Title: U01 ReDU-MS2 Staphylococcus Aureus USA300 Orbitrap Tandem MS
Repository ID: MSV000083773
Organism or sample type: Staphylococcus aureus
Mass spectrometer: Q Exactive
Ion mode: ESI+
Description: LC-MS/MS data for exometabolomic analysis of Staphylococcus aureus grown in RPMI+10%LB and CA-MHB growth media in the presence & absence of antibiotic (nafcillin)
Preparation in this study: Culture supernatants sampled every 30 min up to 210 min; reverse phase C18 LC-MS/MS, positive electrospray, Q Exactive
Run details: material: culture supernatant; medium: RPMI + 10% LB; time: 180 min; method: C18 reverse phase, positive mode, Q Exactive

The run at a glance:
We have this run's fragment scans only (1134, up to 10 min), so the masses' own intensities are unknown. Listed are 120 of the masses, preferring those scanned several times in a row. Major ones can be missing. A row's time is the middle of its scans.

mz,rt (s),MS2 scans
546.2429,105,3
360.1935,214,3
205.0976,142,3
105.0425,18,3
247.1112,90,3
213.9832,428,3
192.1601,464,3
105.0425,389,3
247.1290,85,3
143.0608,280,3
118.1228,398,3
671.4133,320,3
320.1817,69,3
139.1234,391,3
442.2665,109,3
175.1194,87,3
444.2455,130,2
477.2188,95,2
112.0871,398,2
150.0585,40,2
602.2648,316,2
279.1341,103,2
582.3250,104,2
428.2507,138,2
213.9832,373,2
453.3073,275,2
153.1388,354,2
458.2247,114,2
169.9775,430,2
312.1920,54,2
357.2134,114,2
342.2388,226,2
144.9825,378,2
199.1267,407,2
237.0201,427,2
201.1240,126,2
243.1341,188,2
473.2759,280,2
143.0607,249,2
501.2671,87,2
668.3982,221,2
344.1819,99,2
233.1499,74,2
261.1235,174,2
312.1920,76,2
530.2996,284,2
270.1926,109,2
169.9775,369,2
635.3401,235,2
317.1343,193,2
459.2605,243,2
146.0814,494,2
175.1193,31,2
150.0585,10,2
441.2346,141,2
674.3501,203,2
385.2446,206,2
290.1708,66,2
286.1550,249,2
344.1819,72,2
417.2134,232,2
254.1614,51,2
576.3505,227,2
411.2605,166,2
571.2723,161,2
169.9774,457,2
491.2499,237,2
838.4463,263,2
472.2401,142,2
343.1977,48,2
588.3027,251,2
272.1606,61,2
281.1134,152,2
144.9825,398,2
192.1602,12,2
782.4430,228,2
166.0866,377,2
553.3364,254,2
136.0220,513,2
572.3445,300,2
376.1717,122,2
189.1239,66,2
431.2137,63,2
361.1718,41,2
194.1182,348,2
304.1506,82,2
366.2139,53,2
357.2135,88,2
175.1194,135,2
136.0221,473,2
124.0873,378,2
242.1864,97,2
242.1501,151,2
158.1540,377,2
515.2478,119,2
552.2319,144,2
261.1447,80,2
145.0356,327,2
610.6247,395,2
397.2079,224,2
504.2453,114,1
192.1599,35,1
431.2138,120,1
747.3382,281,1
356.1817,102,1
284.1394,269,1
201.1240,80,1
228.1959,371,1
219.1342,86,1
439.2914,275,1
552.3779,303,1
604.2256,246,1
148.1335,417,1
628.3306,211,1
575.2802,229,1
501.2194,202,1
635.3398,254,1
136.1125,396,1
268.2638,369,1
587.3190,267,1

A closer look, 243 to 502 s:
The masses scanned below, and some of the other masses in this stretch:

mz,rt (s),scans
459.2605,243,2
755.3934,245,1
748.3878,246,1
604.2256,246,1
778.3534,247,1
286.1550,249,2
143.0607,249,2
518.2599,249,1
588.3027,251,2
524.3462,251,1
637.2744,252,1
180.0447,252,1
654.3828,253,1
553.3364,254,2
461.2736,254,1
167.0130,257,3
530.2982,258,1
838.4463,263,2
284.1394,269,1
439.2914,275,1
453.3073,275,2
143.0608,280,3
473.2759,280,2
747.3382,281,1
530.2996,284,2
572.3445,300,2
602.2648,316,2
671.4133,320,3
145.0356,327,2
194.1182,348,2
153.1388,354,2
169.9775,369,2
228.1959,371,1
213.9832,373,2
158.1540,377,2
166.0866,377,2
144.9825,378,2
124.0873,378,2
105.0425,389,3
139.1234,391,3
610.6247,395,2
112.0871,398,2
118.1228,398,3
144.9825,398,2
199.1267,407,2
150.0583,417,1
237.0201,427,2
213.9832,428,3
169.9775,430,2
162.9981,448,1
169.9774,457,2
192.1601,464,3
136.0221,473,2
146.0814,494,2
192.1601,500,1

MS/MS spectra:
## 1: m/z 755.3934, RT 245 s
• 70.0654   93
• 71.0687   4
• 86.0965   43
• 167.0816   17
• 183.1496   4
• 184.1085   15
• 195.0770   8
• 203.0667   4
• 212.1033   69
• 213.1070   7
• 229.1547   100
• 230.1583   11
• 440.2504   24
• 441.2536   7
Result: C33H55N8O12+; most likely C33H54N8O12 as [M+H]+. No structure assigned.
Assigned peaks: 70.0654 = C4H8N+ | 86.0965 = C5H12N+ | 167.0816 = C8H11N2O2+ | 183.1496 = C10H19N2O+ | 184.1085 = C8H14N3O2+ | 195.0770 = C9H11N2O3+ | 212.1033 = C9H14N3O3+ | 229.1547 = C11H21N2O3+

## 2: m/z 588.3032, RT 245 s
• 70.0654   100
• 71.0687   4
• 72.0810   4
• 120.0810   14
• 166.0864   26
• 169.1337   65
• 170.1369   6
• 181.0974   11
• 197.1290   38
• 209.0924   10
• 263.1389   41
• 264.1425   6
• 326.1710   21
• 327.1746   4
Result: Tentatively CC(C)C(NC(=O)C1CCCN1)C(=O)NC(CCC(=O)O)C(=O)N1CCCC1C(=O)NC(Cc1ccccc1)C(=O)O or a related isomer (C29H41N5O8, [M+H]+).
Chance of each structure for C29H41N5O8 [M+H]+: CC(C)C(NC(=O)C1CCCN1)C(=O)NC(CCC(=O)O)C(=O)N1CCCC1C(=O)NC(Cc1ccccc1)C(=O)O (0.39) | CC(C)C(N)C(=O)N1CCCC1C(=O)NC(CCC(=O)O)C(=O)N1CCCC1C(=O)NC(Cc1ccccc1)C(=O)O (in silico) (0.06) | other (0.55)
Assigned peaks: 70.0654 = C4H8N+ | 120.0810 = C8H10N+ | 166.0864 = C9H12NO2+ | 169.1337 = C9H17N2O+ | 181.0974 = C9H13N2O2+ | 197.1290 = C10H17N2O2+ | 209.0924 = C10H13N2O3+ | 263.1389 = C14H19N2O3+ | 326.1710 = C15H24N3O5+

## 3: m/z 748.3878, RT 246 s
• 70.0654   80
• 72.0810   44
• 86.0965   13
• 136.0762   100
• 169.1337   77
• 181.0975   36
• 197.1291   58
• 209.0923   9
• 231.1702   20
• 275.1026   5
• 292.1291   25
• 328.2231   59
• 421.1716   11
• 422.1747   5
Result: Tentatively CC(C)CC(NC(=O)C(NC(=O)C1CCCN1C(=O)C(CCC(=O)O)NC(=O)C(CCC(N)=O)NC(=O)C(N)Cc1ccc(O)cc1)C(C)C)C(=O)O or a related isomer (C35H53N7O11, [M+H]+). Likely class: Carboxylic acids and derivatives.
Chance of each structure for C35H53N7O11 [M+H]+: CC(C)CC(NC(=O)C(NC(=O)C1CCCN1C(=O)C(CCC(=O)O)NC(=O)C(CCC(N)=O)NC(=O)C(N)Cc1ccc(O)cc1)C(C)C)C(=O)O (0.37) | other (0.63)
Assigned peaks: 70.0654 = C4H8N+ | 72.0810 = C4H10N+ | 86.0965 = C5H12N+ | 136.0762 = C8H10NO+ | 169.1337 = C9H17N2O+ | 181.0975 = C9H13N2O2+ | 197.1291 = C10H17N2O2+ | 209.0923 = C10H13N2O3+ | 231.1702 = C11H23N2O3+ | 275.1026 = C14H15N2O4+ | 292.1291 = C14H18N3O4+ | 328.2231 = C16H30N3O4+

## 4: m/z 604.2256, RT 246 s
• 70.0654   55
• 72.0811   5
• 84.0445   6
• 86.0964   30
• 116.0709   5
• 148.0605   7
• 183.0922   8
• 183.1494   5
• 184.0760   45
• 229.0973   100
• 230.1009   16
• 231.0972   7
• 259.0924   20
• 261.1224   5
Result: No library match. Formula: undetermined. By mass alone: 86.0964 C5H12N+, 84.0445 C4H6NO+, 72.0811 C4H10N+, 70.0654 C4H8N+.

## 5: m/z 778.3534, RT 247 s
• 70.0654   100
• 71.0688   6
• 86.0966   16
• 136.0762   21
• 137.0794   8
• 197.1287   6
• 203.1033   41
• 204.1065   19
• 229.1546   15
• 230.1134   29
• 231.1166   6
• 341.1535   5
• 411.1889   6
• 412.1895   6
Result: Ion formula probably C35H50N7O13+. What was isolated is the M+2 isotope of that ion.

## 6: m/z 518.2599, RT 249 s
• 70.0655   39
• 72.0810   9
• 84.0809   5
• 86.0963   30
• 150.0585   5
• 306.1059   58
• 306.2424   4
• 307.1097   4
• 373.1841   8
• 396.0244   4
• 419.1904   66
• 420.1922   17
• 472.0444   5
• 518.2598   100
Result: C23H37N5NaO7+; most likely C23H37N5O7 as [M+Na]+. No structure assigned. This ion alone may not settle the call.
Assigned peaks: 70.0655 = C4H8N+ | 72.0810 = C4H10N+ | 84.0809 = C5H10N+ | 86.0963 = C5H12N+ | 306.2424 = C19H32NO2+ | 373.1841 = C17H26N4NaO4+ | 419.1904 = C18H28N4NaO6+ (loss of C5H9NO) | 518.2598 = precursor

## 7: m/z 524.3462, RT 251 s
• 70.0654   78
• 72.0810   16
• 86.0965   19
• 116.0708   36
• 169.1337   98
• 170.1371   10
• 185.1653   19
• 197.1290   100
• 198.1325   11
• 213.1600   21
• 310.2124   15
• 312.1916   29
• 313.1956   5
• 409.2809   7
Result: Tentatively CC(C)CC(NC(=O)C(N)C(C)C)C(=O)N1CCCC1C(=O)NC(C(=O)N1CCCC1C(=O)O)C(C)C or a related isomer (C26H45N5O6, [M+H]+).
Assigned peaks: 70.0654 = C4H8N+ | 72.0810 = C4H10N+ | 86.0965 = C5H12N+ | 116.0708 = C5H10NO2+ | 169.1337 = C9H17N2O+ | 185.1653 = C10H21N2O+ | 197.1290 = C10H17N2O2+ | 213.1600 = C11H21N2O2+ | 310.2124 = C16H28N3O3+ | 312.1916 = C15H26N3O4+ | 409.2809 = C21H37N4O4+

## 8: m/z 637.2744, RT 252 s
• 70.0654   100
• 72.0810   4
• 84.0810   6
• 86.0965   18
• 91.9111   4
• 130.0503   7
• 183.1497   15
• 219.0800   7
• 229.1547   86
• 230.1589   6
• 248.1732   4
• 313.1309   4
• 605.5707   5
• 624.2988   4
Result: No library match. Formula: undetermined. By mass alone: 130.0503 C5H8NO3+, 86.0965 C5H12N+, 84.0810 C5H10N+, 70.0654 C4H8N+.

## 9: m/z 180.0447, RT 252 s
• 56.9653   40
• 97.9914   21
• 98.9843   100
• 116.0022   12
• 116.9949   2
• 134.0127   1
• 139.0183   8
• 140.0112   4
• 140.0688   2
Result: Likely calcium adduct ion: CaC6H10N3O+.

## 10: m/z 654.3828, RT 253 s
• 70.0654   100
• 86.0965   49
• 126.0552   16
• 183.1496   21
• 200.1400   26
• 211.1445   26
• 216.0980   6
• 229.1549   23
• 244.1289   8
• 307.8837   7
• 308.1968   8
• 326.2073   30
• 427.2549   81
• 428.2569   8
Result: C30H52N7O9+; most likely C30H51N7O9 as [M+H]+. No structure assigned. Likely class: Polypeptides.
Chance of each structure for C30H51N7O9 [M+H]+: CCC(C)C(NC(=O)C(N)CC(N)=O)C(=O)N1CCCC1C(=O)N1CCCC1C(=O)NC(CC(C)C)C(=O)NC(C(=O)O)C(C)O (0.52) | CC(C)CC(NC(=O)C1CCCN1C(=O)C1CCCN1C(=O)C(CC(C)C)NC(=O)C(N)CC(N)=O)C(=O)NC(C(=O)O)C(C)O (0.06) | CCC(C)C(NC(=O)C1CCCN1C(=O)C1CCCN1C(=O)C(NC(=O)C(N)CC(N)=O)C(C)CC)C(=O)NC(C(=O)O)C(C)O (in silico) (0.03) | other (0.39)
Assigned peaks: 70.0654 = C4H8N+ | 86.0965 = C5H12N+ | 126.0552 = C6H8NO2+ | 183.1496 = C10H19N2O+ | 200.1400 = C9H18N3O2+ | 211.1445 = C11H19N2O2+ | 216.0980 = C8H14N3O4+ | 229.1549 = C11H21N2O3+ | 244.1289 = C10H18N3O4+ | 308.1968 = C16H26N3O3+ | 326.2073 = C16H28N3O4+ | 427.2549 = C20H35N4O6+

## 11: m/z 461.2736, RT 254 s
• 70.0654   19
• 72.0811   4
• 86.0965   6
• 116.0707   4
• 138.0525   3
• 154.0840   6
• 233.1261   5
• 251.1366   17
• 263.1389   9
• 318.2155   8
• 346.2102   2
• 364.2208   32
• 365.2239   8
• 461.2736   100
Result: C22H38N4NaO5+; most likely C22H38N4O5 as [M+Na]+. No structure assigned. Likely class: Polypeptides.
Assigned peaks: 70.0654 = C4H8N+ | 72.0811 = C4H10N+ | 86.0965 = C5H12N+ | 116.0707 = C5H10NO2+ | 138.0525 = C5H9NNaO2+ | 154.0840 = C6H13NNaO2+ | 233.1261 = C11H18N2NaO2+ | 263.1389 = C14H19N2O3+ | 318.2155 = C16H29N3NaO2+ | 346.2102 = C17H29N3NaO3+ | 364.2208 = C17H31N3NaO4+ (loss of C5H7NO) | 461.2736 = precursor

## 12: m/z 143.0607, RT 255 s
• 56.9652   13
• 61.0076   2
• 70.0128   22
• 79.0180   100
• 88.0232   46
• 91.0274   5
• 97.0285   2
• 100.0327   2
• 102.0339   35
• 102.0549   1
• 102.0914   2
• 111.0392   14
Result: Ion formula probably C9H7N2+. This ion alone may not settle the call. Some main peaks are unassigned, so the spectrum may be mixed.

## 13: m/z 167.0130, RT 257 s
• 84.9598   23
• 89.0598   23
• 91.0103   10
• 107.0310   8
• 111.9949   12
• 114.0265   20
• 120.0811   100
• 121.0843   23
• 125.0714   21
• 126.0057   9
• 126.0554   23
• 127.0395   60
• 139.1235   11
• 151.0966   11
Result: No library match. Formula: undetermined.

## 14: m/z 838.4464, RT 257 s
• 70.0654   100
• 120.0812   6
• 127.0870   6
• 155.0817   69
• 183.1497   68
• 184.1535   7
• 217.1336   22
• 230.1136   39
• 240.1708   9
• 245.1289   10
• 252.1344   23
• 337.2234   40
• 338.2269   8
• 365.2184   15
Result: Tentatively CCC(C)C(NC(=O)C1CCCN1C(=O)CNC(=O)C1CCCN1C(=O)C(Cc1ccccc1)NC(=O)C1CCCN1)C(=O)N1CCCC1C(=O)NC(CC(N)=O)C(=O)O or a related isomer (C41H59N9O10, [M+H]+). Likely class: Peptidomimetics.
Chance of each structure for C41H59N9O10 [M+H]+: CCC(C)C(NC(=O)C1CCCN1C(=O)CNC(=O)C1CCCN1C(=O)C(Cc1ccccc1)NC(=O)C1CCCN1)C(=O)N1CCCC1C(=O)NC(CC(N)=O)C(=O)O (0.42) | CC(C)CC(NC(=O)C1CCCN1C(=O)CNC(=O)C1CCCN1C(=O)C(Cc1ccccc1)NC(=O)C1CCCN1)C(=O)N1CCCC1C(=O)NC(CC(N)=O)C(=O)O (in silico) (0.03) | other (0.55)
Assigned peaks: 70.0654 = C4H8N+ | 120.0812 = C8H10N+ | 127.0870 = C6H11N2O+ | 155.0817 = C7H11N2O2+ | 183.1497 = C10H19N2O+ | 217.1336 = C13H17N2O+ | 230.1136 = C9H16N3O4+ | 240.1708 = C12H22N3O2+ | 245.1289 = C14H17N2O2+ | 252.1344 = C12H18N3O3+

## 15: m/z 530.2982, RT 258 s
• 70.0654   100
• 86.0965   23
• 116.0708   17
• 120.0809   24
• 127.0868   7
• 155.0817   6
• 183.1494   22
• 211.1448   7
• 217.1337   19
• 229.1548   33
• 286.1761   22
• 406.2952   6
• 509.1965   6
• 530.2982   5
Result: Tentatively CCC(C)C(NC(=O)C1CCCN1C(=O)CNC(=O)C1CCCN1C(=O)C(N)Cc1ccccc1)C(=O)O or a related isomer (C27H39N5O6, [M+H]+). Likely class: Polypeptides.
Chance of each structure for C27H39N5O6 [M+H]+: CCC(C)C(NC(=O)C1CCCN1C(=O)CNC(=O)C1CCCN1C(=O)C(N)Cc1ccccc1)C(=O)O (0.40) | CC(C)CC(NC(=O)C1CCCN1C(=O)CNC(=O)C1CCCN1C(=O)C(N)Cc1ccccc1)C(=O)O (in silico) (0.04) | other (0.56)
Assigned peaks: 70.0654 = C4H8N+ | 86.0965 = C5H12N+ | 116.0708 = C5H10NO2+ | 120.0809 = C8H10N+ | 127.0868 = C6H11N2O+ | 155.0817 = C7H11N2O2+ | 183.1494 = C10H19N2O+ | 211.1448 = C11H19N2O2+ | 217.1337 = C13H17N2O+ | 229.1548 = C11H21N2O3+ | 286.1761 = C13H24N3O4+ | 406.2952 = C24H40NO4+ | 530.2982 = precursor

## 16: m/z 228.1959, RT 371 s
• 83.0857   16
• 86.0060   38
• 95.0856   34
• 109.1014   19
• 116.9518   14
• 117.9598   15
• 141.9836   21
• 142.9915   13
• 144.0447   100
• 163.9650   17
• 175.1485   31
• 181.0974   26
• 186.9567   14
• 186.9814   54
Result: The ion is C13H26NO2+. Some main peaks are unassigned, so the spectrum may be mixed.

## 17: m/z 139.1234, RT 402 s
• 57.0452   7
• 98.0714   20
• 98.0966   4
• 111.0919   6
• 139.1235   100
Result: Ion formula probably C8H15N2+. A better scan would help confirm this.

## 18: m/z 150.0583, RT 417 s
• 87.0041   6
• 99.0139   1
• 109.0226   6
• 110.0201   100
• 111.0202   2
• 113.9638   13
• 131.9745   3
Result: Ion formula probably C5H12NO2S+. The call may need more than this one scan. Some main peaks are unassigned, so the spectrum may be mixed.

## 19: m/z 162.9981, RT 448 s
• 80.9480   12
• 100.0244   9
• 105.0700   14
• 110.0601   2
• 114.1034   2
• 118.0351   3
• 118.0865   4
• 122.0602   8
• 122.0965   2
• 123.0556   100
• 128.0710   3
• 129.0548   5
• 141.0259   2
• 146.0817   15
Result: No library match. Formula: undetermined.

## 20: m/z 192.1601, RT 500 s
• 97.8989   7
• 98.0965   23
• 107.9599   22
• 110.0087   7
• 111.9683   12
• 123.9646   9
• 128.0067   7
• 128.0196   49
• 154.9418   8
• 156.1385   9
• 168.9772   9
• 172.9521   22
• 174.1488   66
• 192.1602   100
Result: C9H22NO3+; most likely C9H21NO3 as [M+H]+. No structure assigned.

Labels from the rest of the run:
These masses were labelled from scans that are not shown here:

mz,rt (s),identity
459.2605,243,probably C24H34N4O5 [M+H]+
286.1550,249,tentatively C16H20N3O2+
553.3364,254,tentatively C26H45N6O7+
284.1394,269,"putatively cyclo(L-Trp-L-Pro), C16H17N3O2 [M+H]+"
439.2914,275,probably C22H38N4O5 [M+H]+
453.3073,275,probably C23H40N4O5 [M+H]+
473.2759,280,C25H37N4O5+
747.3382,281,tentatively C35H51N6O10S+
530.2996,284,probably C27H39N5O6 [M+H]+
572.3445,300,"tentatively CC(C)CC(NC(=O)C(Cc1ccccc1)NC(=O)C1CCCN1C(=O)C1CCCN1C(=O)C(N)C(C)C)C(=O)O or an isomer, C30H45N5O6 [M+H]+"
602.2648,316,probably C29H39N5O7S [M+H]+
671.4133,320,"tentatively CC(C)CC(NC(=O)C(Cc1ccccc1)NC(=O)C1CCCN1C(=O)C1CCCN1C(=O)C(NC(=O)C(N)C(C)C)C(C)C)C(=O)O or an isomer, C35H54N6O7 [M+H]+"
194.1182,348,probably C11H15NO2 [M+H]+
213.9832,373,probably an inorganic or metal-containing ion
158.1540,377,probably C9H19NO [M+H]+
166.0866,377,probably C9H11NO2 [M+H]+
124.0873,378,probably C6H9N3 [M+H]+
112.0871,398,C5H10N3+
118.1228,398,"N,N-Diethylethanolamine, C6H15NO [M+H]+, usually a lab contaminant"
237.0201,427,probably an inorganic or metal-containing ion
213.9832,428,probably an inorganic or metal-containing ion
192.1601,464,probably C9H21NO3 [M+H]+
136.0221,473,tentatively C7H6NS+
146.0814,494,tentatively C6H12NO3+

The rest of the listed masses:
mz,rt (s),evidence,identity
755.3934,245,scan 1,probably C33H54N8O12 [M+H]+
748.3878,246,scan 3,"tentatively CC(C)CC(NC(=O)C(NC(=O)C1CCCN1C(=O)C(CCC(=O)O)NC(=O)C(CCC(N)=O)NC(=O)C(N)Cc1ccc(O)cc1)C(C)C)C(=O)O or an isomer, C35H53N7O11 [M+H]+"
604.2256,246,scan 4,unassigned
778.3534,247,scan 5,perhaps an isotope peak of C35H50N7O13+
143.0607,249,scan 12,tentatively C9H7N2+ (the spectrum may be mixed)
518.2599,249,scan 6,probably C23H37N5O7 [M+Na]+
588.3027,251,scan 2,"tentatively CC(C)C(NC(=O)C1CCCN1)C(=O)NC(CCC(=O)O)C(=O)N1CCCC1C(=O)NC(Cc1ccccc1)C(=O)O or an isomer, C29H41N5O8 [M+H]+"
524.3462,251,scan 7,"tentatively CC(C)CC(NC(=O)C(N)C(C)C)C(=O)N1CCCC1C(=O)NC(C(=O)N1CCCC1C(=O)O)C(C)C or an isomer, C26H45N5O6 [M+H]+"
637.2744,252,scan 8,unassigned
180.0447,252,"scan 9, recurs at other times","probably a calcium adduct ion (perhaps background, or a peak's tail)"
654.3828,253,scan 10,probably C30H51N7O9 [M+H]+
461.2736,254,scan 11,probably C22H38N4O5 [M+Na]+
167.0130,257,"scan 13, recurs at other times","unassigned (perhaps background, or a peak's tail)"
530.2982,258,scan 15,"tentatively CCC(C)C(NC(=O)C1CCCN1C(=O)CNC(=O)C1CCCN1C(=O)C(N)Cc1ccccc1)C(=O)O or an isomer, C27H39N5O6 [M+H]+"
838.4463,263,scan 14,"tentatively CCC(C)C(NC(=O)C1CCCN1C(=O)CNC(=O)C1CCCN1C(=O)C(Cc1ccccc1)NC(=O)C1CCCN1)C(=O)N1CCCC1C(=O)NC(CC(N)=O)C(=O)O or an isomer, C41H59N9O10 [M+H]+"
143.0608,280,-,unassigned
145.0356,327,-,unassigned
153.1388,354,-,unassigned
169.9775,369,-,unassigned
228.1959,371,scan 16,probably C13H26NO2+ (the spectrum may be mixed)
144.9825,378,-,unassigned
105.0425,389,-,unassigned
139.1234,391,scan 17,tentatively C8H15N2+
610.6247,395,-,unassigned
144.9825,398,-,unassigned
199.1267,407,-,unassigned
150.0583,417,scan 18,tentatively C5H12NO2S+ (the spectrum may be mixed)
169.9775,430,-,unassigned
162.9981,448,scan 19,unassigned
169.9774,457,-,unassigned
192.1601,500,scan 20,probably C9H21NO3 [M+H]+